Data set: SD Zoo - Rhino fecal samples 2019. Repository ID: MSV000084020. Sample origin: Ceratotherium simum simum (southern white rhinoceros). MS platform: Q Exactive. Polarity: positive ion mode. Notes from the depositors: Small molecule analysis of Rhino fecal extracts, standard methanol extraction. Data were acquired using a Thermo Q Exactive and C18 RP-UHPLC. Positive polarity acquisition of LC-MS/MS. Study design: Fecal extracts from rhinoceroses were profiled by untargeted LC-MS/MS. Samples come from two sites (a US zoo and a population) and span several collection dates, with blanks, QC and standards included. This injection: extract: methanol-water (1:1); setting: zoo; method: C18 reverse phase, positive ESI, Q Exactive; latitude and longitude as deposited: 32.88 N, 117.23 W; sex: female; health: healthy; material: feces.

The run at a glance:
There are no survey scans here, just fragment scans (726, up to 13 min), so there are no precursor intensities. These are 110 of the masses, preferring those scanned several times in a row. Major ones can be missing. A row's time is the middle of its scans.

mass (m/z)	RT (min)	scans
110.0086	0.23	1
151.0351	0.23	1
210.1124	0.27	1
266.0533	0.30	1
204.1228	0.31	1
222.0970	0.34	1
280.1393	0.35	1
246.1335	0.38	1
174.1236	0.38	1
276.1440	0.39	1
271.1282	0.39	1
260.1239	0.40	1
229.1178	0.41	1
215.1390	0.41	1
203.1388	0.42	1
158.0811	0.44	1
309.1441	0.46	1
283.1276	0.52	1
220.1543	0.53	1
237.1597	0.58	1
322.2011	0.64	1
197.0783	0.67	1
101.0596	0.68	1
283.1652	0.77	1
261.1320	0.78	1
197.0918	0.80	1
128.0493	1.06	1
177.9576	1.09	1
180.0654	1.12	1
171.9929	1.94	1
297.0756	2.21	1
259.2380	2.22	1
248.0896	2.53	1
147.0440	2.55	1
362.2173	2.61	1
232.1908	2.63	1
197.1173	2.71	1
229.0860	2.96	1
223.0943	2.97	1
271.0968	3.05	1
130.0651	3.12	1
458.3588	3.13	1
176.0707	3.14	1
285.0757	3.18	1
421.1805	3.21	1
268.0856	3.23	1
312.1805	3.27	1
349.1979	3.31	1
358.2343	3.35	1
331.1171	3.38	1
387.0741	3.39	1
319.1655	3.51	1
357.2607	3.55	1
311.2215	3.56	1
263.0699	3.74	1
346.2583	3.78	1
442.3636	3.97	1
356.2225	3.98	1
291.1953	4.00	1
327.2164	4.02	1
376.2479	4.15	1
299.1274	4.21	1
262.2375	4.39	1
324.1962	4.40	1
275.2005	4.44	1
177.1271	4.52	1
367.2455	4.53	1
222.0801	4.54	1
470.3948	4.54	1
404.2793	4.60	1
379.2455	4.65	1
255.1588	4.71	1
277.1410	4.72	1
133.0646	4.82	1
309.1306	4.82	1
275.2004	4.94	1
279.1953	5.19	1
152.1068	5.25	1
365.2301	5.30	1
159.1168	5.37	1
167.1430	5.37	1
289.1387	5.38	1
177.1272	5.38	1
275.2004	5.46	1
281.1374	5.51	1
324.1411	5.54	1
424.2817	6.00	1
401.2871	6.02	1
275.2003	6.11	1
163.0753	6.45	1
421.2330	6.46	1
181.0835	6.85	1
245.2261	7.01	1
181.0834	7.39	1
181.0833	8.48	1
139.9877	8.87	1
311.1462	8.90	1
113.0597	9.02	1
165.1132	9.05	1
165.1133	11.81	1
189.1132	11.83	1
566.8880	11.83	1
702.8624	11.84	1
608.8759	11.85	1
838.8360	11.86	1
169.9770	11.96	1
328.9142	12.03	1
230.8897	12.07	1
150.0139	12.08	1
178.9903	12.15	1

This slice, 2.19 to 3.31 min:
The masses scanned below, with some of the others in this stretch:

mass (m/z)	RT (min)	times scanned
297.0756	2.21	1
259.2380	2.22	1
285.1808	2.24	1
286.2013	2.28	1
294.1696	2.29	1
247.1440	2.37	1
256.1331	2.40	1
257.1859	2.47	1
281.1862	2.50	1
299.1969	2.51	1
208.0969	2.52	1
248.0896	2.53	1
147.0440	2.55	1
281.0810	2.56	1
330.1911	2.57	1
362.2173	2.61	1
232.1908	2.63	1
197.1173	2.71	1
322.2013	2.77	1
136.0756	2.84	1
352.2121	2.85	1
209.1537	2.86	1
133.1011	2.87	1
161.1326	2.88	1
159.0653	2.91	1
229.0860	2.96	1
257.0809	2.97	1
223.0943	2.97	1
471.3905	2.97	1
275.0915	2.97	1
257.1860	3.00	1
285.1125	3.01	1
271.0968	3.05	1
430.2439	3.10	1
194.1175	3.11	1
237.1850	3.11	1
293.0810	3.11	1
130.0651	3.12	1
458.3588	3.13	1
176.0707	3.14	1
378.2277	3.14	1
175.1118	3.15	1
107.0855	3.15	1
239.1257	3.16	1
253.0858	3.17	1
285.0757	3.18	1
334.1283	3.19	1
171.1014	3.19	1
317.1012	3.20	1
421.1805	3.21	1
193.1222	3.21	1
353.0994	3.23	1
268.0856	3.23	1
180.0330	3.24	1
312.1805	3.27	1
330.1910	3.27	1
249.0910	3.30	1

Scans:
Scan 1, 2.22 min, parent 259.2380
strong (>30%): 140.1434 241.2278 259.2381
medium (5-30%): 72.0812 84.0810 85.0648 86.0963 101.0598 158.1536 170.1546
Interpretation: C14H31N2O2+; most likely C14H30N2O2 as [M+H]+. No structure assigned. Confidence 0.87.
Assigned peaks:
72.0812 C4H10N+
84.0810 C5H10N+
85.0648 C5H9O+
86.0963 C5H12N+
101.0598 C5H9O2+
140.1434 C9H18N+
158.1536 C9H20NO+
170.1546 C10H20NO+ loss of C4H11NO
241.2278 C14H29N2O+ loss of H2O
259.2381 precursor

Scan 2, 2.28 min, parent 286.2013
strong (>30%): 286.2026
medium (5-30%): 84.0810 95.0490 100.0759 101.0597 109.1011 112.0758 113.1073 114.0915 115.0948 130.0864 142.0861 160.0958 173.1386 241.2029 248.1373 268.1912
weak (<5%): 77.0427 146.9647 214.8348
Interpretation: The ion is C15H28NO4+. Confidence 1.00.
Assigned peaks:
84.0810 C5H10N+
95.0490 C6H7O+
100.0759 C5H10NO+
101.0597 C5H9O2+
109.1011 C8H13+
112.0758 C6H10NO+
114.0915 C6H12NO+
130.0864 C6H12NO2+
142.0861 C7H12NO2+
160.0958 C7H14NO3+
268.1912 C15H26NO3+ loss of H2O
286.2026 precursor

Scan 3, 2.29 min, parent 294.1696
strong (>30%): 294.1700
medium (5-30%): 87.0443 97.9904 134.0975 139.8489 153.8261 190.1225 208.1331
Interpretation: The ion is C16H24NO4+. Confidence 0.98.
Assigned peaks:
87.0443 C4H7O2+
190.1225 C12H16NO+
208.1331 C12H18NO2+ loss of C4H6O2
294.1700 precursor

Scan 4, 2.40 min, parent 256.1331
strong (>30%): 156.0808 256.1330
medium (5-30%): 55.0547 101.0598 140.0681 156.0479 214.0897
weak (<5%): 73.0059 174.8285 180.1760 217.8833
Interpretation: C16H18NO2+; most likely C16H18NO2 as [M]+. No structure assigned. Confidence 0.93. Likely class: Pyridines and derivatives.
Candidates for C16H18NO2 [M]+, with the chance of each:
O=C(O)CCCC[n+]1ccc(-c2ccccc2)cc1 (in silico), p=0.18
O=C(O)CCCC[n+]1cccc(-c2ccccc2)c1 (in silico), p=0.03
not listed, p=0.79
Assigned peaks:
55.0547 C4H7+
101.0598 C5H9O2+
156.0808 C11H10N+
256.1330 precursor

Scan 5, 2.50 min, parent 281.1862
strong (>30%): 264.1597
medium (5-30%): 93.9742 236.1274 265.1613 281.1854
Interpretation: The ion is C15H25N2O3+. Confidence 0.97.
Candidates for C15H21NO3 [M+NH4]+, with the chance of each:
Hydroxypethidine, CCOC(=O)C1(c2cccc(O)c2)CCN(C)CC1, p=0.17
not listed, p=0.83
Assigned peaks:
236.1274 C13H18NO3+ loss of C2H7N
264.1597 C15H22NO3+ loss of NH3
281.1854 precursor

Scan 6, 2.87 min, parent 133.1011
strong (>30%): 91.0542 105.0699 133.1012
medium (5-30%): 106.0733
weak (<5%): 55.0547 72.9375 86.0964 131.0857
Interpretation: The ion is C10H13+. Confidence 1.00.
Assigned peaks:
55.0547 C4H7+ loss of C6H6
91.0542 C7H7+ loss of C3H6
105.0699 C8H9+ loss of C2H4
133.1012 precursor

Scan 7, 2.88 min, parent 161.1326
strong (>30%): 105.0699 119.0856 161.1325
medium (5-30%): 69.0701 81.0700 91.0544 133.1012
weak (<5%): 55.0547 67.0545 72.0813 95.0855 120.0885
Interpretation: The ion is C12H17+. Confidence 0.99.
Assigned peaks:
55.0547 C4H7+
69.0701 C5H9+ loss of C7H8
81.0700 C6H9+ loss of C6H8
91.0544 C7H7+ loss of C5H10
105.0699 C8H9+ loss of C4H8
119.0856 C9H11+ loss of C3H6
133.1012 C10H13+ loss of C2H4
161.1325 precursor

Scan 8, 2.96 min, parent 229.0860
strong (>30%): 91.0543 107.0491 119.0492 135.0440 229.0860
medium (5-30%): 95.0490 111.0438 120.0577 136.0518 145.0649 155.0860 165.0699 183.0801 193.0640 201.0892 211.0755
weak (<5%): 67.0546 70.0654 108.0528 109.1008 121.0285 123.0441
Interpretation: The ion is C14H13O3+. Confidence 1.00. Likely class: Stilbenes.
Assigned peaks:
67.0546 C5H7+
91.0543 C7H7+
95.0490 C6H7O+
107.0491 C7H7O+
111.0438 C6H7O2+
119.0492 C8H7O+
121.0285 C7H5O2+
123.0441 C7H7O2+
135.0440 C8H7O2+ loss of C6H6O
145.0649 C10H9O+ loss of C4H4O2
155.0860 C12H11+ loss of C2H2O3
165.0699 C13H9+ loss of CH2O2 + H2O
183.0801 C13H11O+ loss of CH2O2
193.0640 C14H9O+ loss of 2 H2O
211.0755 C14H11O2+ loss of H2O
229.0860 precursor

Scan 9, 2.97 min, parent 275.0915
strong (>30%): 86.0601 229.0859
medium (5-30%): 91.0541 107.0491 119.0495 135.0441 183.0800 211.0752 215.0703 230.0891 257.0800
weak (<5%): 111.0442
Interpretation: C15H15O5+; most likely C15H14O5 as [M+H]+. No structure assigned. Confidence 0.99. Likely class: Stilbenes.
Assigned peaks:
91.0541 C7H7+
107.0491 C7H7O+
119.0495 C8H7O+
135.0441 C8H7O2+
183.0800 C13H11O+ loss of C2H4O4
211.0752 C14H11O2+ loss of CH2O2 + H2O
215.0703 C13H11O3+ loss of C2H4O2
229.0859 C14H13O3+ loss of CH2O2
257.0800 C15H13O4+ loss of H2O

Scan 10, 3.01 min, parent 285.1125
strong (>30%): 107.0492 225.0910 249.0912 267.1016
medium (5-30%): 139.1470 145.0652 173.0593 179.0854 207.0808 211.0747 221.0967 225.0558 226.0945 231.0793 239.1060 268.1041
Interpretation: The ion is C17H17O4+. Confidence 1.00.
Assigned peaks:
107.0492 C7H7O+
145.0652 C10H9O+
173.0593 C11H9O2+
179.0854 C14H11+
207.0808 C15H11O+ loss of C2H6O3
211.0747 C14H11O2+ loss of C3H6O2
221.0967 C16H13O+ loss of CH2O2 + H2O
225.0910 C15H13O2+ loss of C2H4O2
239.1060 C16H15O2+ loss of CH2O2
249.0912 C17H13O2+ loss of 2 H2O
267.1016 C17H15O3+ loss of H2O

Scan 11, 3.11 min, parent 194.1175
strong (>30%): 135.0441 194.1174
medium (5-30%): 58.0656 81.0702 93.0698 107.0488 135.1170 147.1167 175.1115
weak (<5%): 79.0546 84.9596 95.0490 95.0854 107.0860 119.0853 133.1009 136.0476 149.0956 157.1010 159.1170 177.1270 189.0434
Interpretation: The ion is C11H16NO2+. Confidence 1.00.
Assigned peaks:
58.0656 C3H8N+
81.0702 C6H9+
93.0698 C7H9+
95.0490 C6H7O+ loss of C5H9NO
95.0854 C7H11+ loss of C4H5NO2
107.0488 C7H7O+ loss of C4H9NO
107.0860 C8H11+ loss of C3H5NO2
119.0853 C9H11+ loss of C2H5NO2
133.1009 C10H13+ loss of CH3NO2
135.0441 C8H7O2+ loss of C3H9N
135.1170 C10H15+ loss of CHNO2
149.0956 C10H13O+ loss of CH3NO
194.1174 precursor

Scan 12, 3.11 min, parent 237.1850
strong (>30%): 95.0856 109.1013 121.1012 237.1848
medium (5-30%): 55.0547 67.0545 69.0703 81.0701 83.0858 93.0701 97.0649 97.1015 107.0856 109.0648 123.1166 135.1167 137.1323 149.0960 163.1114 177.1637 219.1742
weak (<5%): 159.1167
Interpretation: C15H25O2+; most likely C15H24O2 as [M+H]+. No structure assigned. Confidence 0.86.
Assigned peaks:
55.0547 C4H7+
67.0545 C5H7+
69.0703 C5H9+
81.0701 C6H9+
83.0858 C6H11+
93.0701 C7H9+
95.0856 C7H11+
97.0649 C6H9O+
97.1015 C7H13+
107.0856 C8H11+
109.0648 C7H9O+
109.1013 C8H13+
121.1012 C9H13+
123.1166 C9H15+
135.1167 C10H15+
137.1323 C10H17+
149.0960 C10H13O+ loss of C5H12O
159.1167 C12H15+
163.1114 C11H15O+ loss of C4H10O
177.1637 C13H21+ loss of C2H4O2
219.1742 C15H23O+ loss of H2O
237.1848 precursor

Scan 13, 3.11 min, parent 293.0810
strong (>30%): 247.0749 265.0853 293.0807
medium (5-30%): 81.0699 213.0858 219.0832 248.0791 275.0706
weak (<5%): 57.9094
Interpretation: The ion is C18H13O4+. Confidence 1.00.
Assigned peaks:
247.0749 C17H11O2+ loss of CH2O2
265.0853 C17H13O3+ loss of CO
275.0706 C18H11O3+ loss of H2O
293.0807 precursor

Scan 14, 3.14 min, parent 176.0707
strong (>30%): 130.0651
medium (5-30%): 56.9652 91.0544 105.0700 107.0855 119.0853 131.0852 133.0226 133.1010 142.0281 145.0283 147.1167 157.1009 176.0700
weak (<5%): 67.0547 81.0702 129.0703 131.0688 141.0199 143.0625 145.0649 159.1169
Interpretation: C10H10NO2+; most likely C10H9NO2 as [M+H]+. No structure assigned. Confidence 0.99. Likely class: Indoles and derivatives.
Candidates for C10H9NO2 [M+H]+, with the chance of each:
Indole-3-acetic acid, O=C(O)Cc1c[nH]c2ccccc12, p=0.38
1,2-dihydroquinoline-2-carboxylic acid, O=C(O)C1C=Cc2ccccc2N1, p=0.04
not listed, p=0.58
Assigned peaks:
91.0544 C7H7+ loss of C3H3NO2
105.0700 C8H9+ loss of C2HNO2
130.0651 C9H8N+ loss of CH2O2
145.0283 C9H5O2+ loss of CH5N
176.0700 precursor

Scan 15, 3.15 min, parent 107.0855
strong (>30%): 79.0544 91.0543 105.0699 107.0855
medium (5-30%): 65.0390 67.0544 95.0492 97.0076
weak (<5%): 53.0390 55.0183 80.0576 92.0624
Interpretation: The ion is C8H11+. Confidence 1.00.
Assigned peaks:
65.0390 C5H5+ loss of C3H6
67.0544 C5H7+ loss of C3H4
79.0544 C6H7+ loss of C2H4
91.0543 C7H7+ loss of CH4
107.0855 precursor

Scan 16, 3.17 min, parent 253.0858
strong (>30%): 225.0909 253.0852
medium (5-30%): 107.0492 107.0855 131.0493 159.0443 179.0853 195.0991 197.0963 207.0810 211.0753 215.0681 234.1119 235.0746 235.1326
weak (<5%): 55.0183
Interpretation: The ion is C16H13O3+. Confidence 1.00.
Assigned peaks:
55.0183 C3H3O+
107.0492 C7H7O+
131.0493 C9H7O+
159.0443 C10H7O2+ loss of C6H6O
179.0853 C14H11+ loss of C2H2O3
197.0963 C14H13O+ loss of C2O2
207.0810 C15H11O+ loss of CH2O2
211.0753 C14H11O2+ loss of C2H2O
225.0909 C15H13O2+ loss of CO
235.0746 C16H11O2+ loss of H2O
253.0852 precursor

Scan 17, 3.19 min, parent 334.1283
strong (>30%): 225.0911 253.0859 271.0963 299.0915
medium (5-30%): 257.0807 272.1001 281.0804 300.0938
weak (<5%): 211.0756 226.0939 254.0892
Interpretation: The ion is C17H20NO6+. Confidence 1.00.
Assigned peaks:
225.0911 C15H13O2+
253.0859 C16H13O3+
257.0807 C15H13O4+ loss of C2H7NO2
271.0963 C16H15O4+ loss of CH5NO2
281.0804 C17H13O4+ loss of 2 H2O + NH3
299.0915 C17H15O5+ loss of H2O + NH3

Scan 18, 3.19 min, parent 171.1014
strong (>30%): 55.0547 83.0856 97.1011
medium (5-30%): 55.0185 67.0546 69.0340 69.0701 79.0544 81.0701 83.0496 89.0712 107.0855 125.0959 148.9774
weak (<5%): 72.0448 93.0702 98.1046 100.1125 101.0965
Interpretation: The ion is C9H15O3+. Confidence 1.00. Likely class: Lactones.
Assigned peaks:
55.0185 C3H3O+
55.0547 C4H7+
67.0546 C5H7+
69.0340 C4H5O+
69.0701 C5H9+
79.0544 C6H7+ loss of C3H8O3
81.0701 C6H9+ loss of C3H6O3
83.0496 C5H7O+ loss of C4H8O2
83.0856 C6H11+ loss of C3H4O3
93.0702 C7H9+ loss of C2H6O3
97.1011 C7H13+ loss of C2H2O3
107.0855 C8H11+ loss of CH2O2 + H2O
125.0959 C8H13O+ loss of CH2O2

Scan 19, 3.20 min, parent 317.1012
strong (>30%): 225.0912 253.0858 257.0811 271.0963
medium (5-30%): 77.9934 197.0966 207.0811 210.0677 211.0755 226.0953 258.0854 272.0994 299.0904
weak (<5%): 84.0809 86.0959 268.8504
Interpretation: C17H17O6+; most likely C17H16O6 as [M+H]+. No structure assigned. Confidence 0.96.
Candidates for C17H16O6 [M+H]+, with the chance of each:
O=C(O)Cc1cc(Cc2ccc(O)c(CC(=O)O)c2)ccc1O, p=0.10
CC1(C)OC(CC(=O)O)CC2=C1C(=O)c1c(O)cccc1C2=O, p=0.06
not listed, p=0.84
Assigned peaks:
197.0966 C14H13O+
207.0811 C15H11O+
211.0755 C14H11O2+
225.0912 C15H13O2+ loss of C2H4O4
253.0858 C16H13O3+ loss of CH2O2 + H2O
257.0811 C15H13O4+ loss of C2H4O2
271.0963 C16H15O4+ loss of CH2O2

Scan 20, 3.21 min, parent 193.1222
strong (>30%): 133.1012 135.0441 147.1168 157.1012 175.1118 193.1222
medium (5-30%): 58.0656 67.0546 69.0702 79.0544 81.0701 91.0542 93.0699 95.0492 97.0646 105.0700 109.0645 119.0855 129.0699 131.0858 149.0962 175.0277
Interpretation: The ion is C12H17O2+. Confidence 1.00.
Assigned peaks:
67.0546 C5H7+
69.0702 C5H9+
79.0544 C6H7+
81.0701 C6H9+
91.0542 C7H7+
93.0699 C7H9+
95.0492 C6H7O+ loss of C6H10O
97.0646 C6H9O+ loss of C6H8O
105.0700 C8H9+ loss of C4H8O2
109.0645 C7H9O+ loss of C5H8O
119.0855 C9H11+ loss of C3H6O2
129.0699 C10H9+
131.0858 C10H11+ loss of C2H6O2
133.1012 C10H13+ loss of C2H4O2
135.0441 C8H7O2+ loss of C4H10
147.1168 C11H15+ loss of CH2O2
149.0962 C10H13O+ loss of C2H4O
157.1012 C12H13+ loss of 2 H2O
175.1118 C12H15O+ loss of H2O
193.1222 precursor

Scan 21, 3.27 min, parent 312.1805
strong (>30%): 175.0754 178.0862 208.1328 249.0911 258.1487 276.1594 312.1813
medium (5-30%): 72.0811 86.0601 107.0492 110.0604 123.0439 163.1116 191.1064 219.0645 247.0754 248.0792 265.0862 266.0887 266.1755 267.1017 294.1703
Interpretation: The ion is C16H26NO5+. This ion alone may not settle the call. Confidence 0.96.
Assigned peaks:
72.0811 C4H10N+
86.0601 C4H8NO+
107.0492 C7H7O+
110.0604 C6H8NO+
123.0439 C7H7O2+
163.1116 C11H15O+
178.0862 C10H12NO2+
191.1064 C12H15O2+
208.1328 C12H18NO2+
258.1487 C16H20NO2+ loss of 3 H2O
266.1755 C15H24NO3+ loss of CH2O2
276.1594 C16H22NO3+ loss of 2 H2O
294.1703 C16H24NO4+ loss of H2O
312.1813 precursor

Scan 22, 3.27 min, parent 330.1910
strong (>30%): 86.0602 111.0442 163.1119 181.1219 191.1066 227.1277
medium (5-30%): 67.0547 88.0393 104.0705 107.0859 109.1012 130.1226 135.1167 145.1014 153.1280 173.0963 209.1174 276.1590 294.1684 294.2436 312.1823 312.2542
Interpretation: C16H28NO6+; most likely C16H27NO6 as [M+H]+. No structure assigned. Confidence 0.96. Likely class: Carboxylic acids and derivatives.
Assigned peaks:
67.0547 C5H7+
86.0602 C4H8NO+
88.0393 C3H6NO2+
104.0705 C4H10NO2+
107.0859 C8H11+
109.1012 C8H13+
111.0442 C6H7O2+
130.1226 C7H16NO+
135.1167 C10H15+
145.1014 C11H13+
153.1280 C10H17O+
163.1119 C11H15O+
173.0963 C12H13O+
181.1219 C11H17O2+
209.1174 C12H17O3+
227.1277 C12H19O4+
276.1590 C16H22NO3+ loss of 3 H2O

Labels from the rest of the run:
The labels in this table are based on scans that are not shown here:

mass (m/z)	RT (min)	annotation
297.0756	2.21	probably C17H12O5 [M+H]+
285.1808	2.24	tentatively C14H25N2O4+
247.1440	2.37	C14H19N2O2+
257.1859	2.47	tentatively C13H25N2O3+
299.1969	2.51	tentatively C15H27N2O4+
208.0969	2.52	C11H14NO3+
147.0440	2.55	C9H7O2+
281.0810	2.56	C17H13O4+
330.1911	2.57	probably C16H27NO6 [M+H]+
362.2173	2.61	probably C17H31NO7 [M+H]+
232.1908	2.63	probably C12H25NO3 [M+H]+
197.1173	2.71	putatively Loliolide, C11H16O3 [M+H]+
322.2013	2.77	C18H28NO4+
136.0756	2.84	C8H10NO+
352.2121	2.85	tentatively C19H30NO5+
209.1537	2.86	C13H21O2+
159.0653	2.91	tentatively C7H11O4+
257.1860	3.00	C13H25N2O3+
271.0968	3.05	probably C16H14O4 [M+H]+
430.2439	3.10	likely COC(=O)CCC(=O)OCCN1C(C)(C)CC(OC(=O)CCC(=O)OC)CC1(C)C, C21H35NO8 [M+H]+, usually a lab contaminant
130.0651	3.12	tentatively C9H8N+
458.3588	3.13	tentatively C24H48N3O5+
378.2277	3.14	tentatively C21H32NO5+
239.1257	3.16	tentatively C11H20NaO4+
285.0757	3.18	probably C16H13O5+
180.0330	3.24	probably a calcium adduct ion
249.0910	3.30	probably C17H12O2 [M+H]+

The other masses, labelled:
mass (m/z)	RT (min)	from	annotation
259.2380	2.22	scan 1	probably C14H30N2O2 [M+H]+
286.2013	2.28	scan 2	C15H28NO4+
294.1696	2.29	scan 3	C16H24NO4+
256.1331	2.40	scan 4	probably C16H18NO2 [M]+
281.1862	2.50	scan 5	C15H25N2O3+
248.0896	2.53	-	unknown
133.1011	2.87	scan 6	C10H13+
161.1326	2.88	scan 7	C12H17+
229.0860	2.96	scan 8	C14H13O3+
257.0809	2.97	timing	probably [M+H-H2O]+ of the molecule that gives 275.0915 (C15H14O5)
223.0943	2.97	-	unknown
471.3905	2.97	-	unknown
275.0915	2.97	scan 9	probably C15H14O5 [M+H]+
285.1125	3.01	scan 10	C17H17O4+
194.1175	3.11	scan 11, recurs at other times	C11H16NO2+ (perhaps background, or a peak's tail)
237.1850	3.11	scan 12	probably C15H24O2 [M+H]+
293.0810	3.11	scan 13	C18H13O4+
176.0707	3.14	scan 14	probably C10H9NO2 [M+H]+
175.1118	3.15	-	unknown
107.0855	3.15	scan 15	C8H11+
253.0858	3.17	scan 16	C16H13O3+
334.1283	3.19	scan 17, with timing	probably [M+NH4]+ of the molecule that gives 317.1012 (C17H16O6)
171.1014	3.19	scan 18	C9H15O3+
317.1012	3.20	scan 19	probably C17H16O6 [M+H]+
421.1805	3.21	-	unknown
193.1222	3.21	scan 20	C12H17O2+
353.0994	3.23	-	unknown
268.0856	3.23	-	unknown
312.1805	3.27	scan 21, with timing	probably [M+H-H2O]+ of the molecule that gives 330.1910 (C16H27NO6)
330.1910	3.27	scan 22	probably C16H27NO6 [M+H]+

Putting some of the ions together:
- At 2.97 min, 2 masses probably come from one molecule, C15H14O5: 275.0915 [M+H]+ and 257.0809 [M+H-H2O]+.
- At 3.20 min, 2 masses probably come from one molecule, C17H16O6: 317.1012 [M+H]+ and 334.1283 [M+NH4]+.
- At 3.27 min, 2 masses probably come from one molecule, C16H27NO6: 330.1910 [M+H]+ and 312.1805 [M+H-H2O]+.